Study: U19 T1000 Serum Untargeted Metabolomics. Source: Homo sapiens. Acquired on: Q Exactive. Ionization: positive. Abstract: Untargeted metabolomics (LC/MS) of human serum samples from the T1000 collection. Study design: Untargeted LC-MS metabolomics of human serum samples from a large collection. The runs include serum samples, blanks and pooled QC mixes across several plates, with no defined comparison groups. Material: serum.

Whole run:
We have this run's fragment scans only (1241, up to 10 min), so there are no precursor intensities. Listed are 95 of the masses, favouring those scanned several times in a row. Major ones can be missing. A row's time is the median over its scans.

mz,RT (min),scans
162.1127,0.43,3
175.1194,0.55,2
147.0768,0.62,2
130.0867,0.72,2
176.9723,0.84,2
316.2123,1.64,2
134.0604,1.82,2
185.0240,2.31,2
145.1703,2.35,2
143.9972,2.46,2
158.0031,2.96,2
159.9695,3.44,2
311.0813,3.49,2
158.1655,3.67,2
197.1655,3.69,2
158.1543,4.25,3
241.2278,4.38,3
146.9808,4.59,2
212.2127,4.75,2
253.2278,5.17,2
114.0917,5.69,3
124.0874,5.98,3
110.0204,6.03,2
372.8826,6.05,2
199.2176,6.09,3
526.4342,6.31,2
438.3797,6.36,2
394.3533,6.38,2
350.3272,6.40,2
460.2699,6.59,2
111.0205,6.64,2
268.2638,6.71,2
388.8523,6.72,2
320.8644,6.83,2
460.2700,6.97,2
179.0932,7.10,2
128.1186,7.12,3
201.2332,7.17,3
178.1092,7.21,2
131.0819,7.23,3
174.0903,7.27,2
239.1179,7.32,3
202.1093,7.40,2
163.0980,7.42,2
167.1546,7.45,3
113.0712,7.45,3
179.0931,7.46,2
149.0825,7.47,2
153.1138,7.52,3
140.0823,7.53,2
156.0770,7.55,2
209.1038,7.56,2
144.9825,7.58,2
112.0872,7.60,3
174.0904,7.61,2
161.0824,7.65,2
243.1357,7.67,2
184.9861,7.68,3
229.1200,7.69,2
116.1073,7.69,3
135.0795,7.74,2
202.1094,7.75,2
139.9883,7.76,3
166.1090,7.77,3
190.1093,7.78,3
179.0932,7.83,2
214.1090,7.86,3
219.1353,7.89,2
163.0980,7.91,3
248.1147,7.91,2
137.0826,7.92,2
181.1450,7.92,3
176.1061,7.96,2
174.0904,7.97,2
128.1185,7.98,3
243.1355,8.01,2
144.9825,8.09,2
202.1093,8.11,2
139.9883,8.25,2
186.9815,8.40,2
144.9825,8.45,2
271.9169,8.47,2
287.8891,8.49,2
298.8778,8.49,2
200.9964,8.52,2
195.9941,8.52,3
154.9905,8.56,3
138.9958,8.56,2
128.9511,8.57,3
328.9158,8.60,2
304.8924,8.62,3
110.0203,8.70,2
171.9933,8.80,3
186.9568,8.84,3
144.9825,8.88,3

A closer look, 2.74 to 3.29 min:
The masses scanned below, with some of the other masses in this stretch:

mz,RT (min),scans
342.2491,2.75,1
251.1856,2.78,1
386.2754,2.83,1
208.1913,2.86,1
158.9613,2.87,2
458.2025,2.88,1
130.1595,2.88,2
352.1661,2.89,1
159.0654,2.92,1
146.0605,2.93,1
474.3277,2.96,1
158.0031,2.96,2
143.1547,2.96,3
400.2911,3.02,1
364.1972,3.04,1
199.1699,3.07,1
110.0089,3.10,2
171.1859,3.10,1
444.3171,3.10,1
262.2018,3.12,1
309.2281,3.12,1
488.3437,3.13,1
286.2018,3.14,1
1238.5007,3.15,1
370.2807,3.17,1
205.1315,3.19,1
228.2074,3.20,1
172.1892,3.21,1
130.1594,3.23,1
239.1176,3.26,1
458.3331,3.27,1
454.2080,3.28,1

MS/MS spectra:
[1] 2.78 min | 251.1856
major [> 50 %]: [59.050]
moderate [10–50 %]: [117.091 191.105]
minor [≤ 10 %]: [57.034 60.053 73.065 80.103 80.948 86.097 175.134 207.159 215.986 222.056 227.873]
Tentatively Tetrapropylene glycol, CC(O)COC(C)COC(C)COC(C)CO (C12H26O5, [M+H]+). Confidence 0.51. Class: Organooxygen compounds.
Peaks: 57.034 C3H5O+ | 59.050 C3H7O+ (C9H20O4 lost) | 117.091 C6H13O2+ (C6H14O3 lost)
Possible structures for C12H26O5 [M+H]+ (probability): Tetrapropylene glycol, CC(O)COC(C)COC(C)COC(C)CO 51% | CC(O)COC(C)COCC(C)OCC(C)O 5% | 1-[2-[2-(2-hydroxypropoxy)propoxy]propoxy]propan-2-ol, CC(O)COCC(C)OCC(C)OCC(C)O 5% | CC(O)COCC(C)OC(C)COCC(C)O 5% | none of these 34%

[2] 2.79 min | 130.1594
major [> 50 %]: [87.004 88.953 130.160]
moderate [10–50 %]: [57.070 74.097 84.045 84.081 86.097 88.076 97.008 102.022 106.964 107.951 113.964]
Tentative composition C8H20N+. This scan alone may not settle the call. Much of the strong signal is not assigned to this ion.

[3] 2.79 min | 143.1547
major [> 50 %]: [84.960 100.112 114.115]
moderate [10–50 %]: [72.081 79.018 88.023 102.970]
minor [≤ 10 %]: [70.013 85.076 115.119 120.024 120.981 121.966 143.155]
Ion C8H19N2+, likely [M+H]+ of C8H18N2; structure open. Much of the strong signal is not assigned to this ion.

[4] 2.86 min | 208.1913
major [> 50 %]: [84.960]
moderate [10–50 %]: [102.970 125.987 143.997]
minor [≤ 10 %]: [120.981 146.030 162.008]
Tentative composition C10H26NO3+. The call may need more than this one scan. Much of the strong signal is not assigned to this ion.

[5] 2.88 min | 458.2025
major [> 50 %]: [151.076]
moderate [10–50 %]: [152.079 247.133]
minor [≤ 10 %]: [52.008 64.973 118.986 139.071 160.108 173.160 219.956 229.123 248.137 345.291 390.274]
Ion C21H32NO10+, likely [M+NH4]+ of C21H28O10; structure open. Confidence 0.93. Class: Organooxygen compounds. This scan alone may not settle the call.
Peaks: 151.076 C9H11O2+ | 229.123 C15H17O2+ | 247.133 C15H19O3+
Possible structures for C21H28O10 [M+NH4]+ (probability): gamma-CEHC glucuronide, Cc1c(OC2OC(C(=O)O)C(O)C(O)C2O)cc2c(c1C)OC(C)(CCC(=O)O)CC2 40% | none of these 60%

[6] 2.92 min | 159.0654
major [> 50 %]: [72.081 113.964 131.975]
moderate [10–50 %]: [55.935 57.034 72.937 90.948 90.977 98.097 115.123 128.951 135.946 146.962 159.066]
Ion formula C7H11O4+; adduct and structure open. This scan alone may not settle the call. Much of the strong signal is not assigned to this ion.

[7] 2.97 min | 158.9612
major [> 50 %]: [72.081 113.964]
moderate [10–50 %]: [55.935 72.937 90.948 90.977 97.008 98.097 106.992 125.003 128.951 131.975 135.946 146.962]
Likely inorganic or metal-containing ion. Confidence 0.80.

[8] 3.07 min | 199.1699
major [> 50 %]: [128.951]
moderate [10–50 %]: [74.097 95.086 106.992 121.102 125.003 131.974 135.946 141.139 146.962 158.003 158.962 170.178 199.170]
Ion C12H23O2+, likely [M+H]+ of C12H22O2; structure open. Much of the strong signal is not assigned to this ion.

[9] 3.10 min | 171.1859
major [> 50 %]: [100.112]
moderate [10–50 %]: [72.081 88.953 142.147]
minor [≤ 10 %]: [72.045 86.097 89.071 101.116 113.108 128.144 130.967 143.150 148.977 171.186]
Ion C10H23N2+, likely [M+H]+ of C10H22N2; structure open. Confidence 0.89.
Peaks: 72.081 C4H10N+ (C6H13N lost) | 86.097 C5H12N+ (C5H11N lost) | 100.112 C6H14N+ (C4H9N lost) | 113.108 C6H13N2+ (C4H10 lost) | 171.186 precursor
Possible structures for C10H22N2 [M+H]+ (probability): N,N,N',N'-tetraethylethene-1,2-diamine, CCN(C=CN(CC)CC)CC 17% | none of these 83%

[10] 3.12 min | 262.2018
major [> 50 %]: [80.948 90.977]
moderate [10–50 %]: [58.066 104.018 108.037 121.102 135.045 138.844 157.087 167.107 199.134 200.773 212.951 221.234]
Tentative composition C13H28NO4+. This scan alone may not settle the call.

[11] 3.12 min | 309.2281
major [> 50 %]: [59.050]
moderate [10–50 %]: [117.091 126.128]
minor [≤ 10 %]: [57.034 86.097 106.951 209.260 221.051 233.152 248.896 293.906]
Ion C15H33O6+, likely [M+H]+ of C15H32O6; structure open. Confidence 0.85. Class: Organooxygen compounds.
Peaks: 57.034 C3H5O+ | 59.050 C3H7O+ | 117.091 C6H13O2+ (C9H20O4 lost)

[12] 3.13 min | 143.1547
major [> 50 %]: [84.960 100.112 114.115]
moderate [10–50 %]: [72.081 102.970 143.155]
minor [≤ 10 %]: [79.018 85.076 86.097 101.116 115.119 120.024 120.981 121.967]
Ion C8H19N2+, likely [M+H]+ of C8H18N2; structure open. Confidence 0.75.
Peaks: 72.081 C4H10N+ (C4H9N lost) | 85.076 C4H9N2+ (C4H10 lost) | 100.112 C6H14N+ (C2H5N lost) | 143.155 precursor

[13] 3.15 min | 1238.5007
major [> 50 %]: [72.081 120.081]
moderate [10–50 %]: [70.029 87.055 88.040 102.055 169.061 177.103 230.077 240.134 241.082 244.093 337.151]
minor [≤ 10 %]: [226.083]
By mass alone: 169.061 C7H9N2O3+, 120.081 C8H10N+, 102.055 C4H8NO2+, 88.040 C3H6NO2+, 87.055 C3H7N2O+, 72.081 C4H10N+, 70.029 C3H4NO+.

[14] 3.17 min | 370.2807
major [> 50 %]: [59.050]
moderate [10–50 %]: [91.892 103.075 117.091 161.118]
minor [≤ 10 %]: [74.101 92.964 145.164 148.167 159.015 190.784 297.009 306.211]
By mass alone: 161.118 C8H17O3+, 117.091 C6H13O2+, 103.075 C5H11O2+, 59.050 C3H7O+.

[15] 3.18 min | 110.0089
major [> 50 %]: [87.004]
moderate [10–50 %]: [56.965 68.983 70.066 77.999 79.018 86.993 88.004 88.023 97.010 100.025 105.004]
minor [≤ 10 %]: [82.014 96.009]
Likely magnesium adduct ion: MgC3H4NO2+. Confidence 0.94.

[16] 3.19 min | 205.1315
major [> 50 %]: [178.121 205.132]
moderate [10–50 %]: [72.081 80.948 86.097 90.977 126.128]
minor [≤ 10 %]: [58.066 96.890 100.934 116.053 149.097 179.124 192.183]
Tentative composition C10H18N2NaO+. Confidence 0.66.
Peaks: 58.066 C3H8N+ (C7H10NNaO lost) | 72.081 C4H10N+ (C6H8NNaO lost) | 86.097 C5H12N+ (C5H6NNaO lost) | 126.128 C8H16N+ (C2H2NNaO lost) | 149.097 C10H13O+ | 178.121 C9H17NNaO+ (HCN lost) | 205.132 precursor

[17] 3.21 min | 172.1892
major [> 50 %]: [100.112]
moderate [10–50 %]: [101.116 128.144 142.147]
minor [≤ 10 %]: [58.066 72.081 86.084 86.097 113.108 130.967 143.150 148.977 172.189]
Ion C10H23N2+, likely [M+H]+ of C10H22N2; structure open. The selected precursor is its M+1 isotope peak. Confidence 0.80.

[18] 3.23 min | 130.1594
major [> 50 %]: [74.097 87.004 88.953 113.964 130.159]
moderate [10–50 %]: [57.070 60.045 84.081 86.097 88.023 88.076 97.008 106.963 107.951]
Ion formula C8H20N+; adduct and structure open. This scan alone may not settle the call. Much of the strong signal is not assigned to this ion.

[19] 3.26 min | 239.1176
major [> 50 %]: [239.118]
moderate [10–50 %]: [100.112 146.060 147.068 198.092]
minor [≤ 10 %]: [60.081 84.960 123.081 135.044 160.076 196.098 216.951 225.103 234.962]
Ion C15H15N2O+, likely [M+H]+ of C15H14N2O; structure open. This scan alone may not settle the call. Confidence 0.83.
Peaks: 123.081 C8H11O+ (C7H4N2 lost) | 146.060 C9H8NO+ (C6H7N lost) | 147.068 C9H9NO+• | 160.076 C10H10NO+ (C5H5N lost) | 198.092 C13H12NO+ (C2H3N lost) | 225.103 C14H13N2O+ (CH2 lost) | 239.118 precursor
Possible structures for C15H14N2O [M+H]+ (probability): Semaxanib, Cc1cc(C)c(C=C2C(O)=Nc3ccccc32)[nH]1 11% | none of these 89%

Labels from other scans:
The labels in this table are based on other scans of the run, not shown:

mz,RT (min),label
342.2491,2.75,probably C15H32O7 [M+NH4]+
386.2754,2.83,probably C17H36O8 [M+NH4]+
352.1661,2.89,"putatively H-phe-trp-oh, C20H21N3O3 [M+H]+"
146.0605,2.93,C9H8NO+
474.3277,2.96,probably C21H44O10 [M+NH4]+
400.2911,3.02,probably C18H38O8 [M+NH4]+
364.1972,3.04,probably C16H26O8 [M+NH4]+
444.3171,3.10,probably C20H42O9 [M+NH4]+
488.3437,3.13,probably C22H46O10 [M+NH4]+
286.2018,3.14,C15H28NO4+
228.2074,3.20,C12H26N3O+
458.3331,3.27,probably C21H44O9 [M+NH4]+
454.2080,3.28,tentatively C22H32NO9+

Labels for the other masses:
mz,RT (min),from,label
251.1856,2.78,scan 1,"tentatively Tetrapropylene glycol, C12H26O5 [M+H]+, usually a lab contaminant"
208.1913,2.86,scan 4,tentatively C10H26NO3+ (the spectrum may be mixed)
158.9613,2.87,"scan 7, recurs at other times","probably an inorganic or metal-containing ion (perhaps background, or a peak's tail)"
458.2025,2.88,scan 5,probably C21H28O10 [M+NH4]+
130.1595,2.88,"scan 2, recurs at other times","tentatively C8H20N+ (the spectrum may be mixed) (perhaps background, or a peak's tail)"
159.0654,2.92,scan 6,probably C7H11O4+ (the spectrum may be mixed)
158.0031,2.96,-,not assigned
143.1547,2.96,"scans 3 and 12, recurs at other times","probably C8H18N2 [M+H]+ (the spectrum may be mixed) (perhaps background, or a peak's tail)"
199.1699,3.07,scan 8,probably C12H22O2 [M+H]+ (the spectrum may be mixed)
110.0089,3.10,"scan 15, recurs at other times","probably a magnesium adduct ion (perhaps background, or a peak's tail)"
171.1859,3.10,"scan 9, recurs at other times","probably C10H22N2 [M+H]+ (perhaps background, or a peak's tail)"
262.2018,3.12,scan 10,tentatively C13H28NO4+
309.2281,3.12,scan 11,probably C15H32O6 [M+H]+
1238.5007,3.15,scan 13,not assigned
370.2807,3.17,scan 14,not assigned
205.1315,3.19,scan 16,tentatively C10H18N2NaO+
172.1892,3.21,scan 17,perhaps an isotope peak of C10H23N2+
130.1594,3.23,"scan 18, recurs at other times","probably C8H20N+ (the spectrum may be mixed) (perhaps background, or a peak's tail)"
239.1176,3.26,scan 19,probably C15H14N2O [M+H]+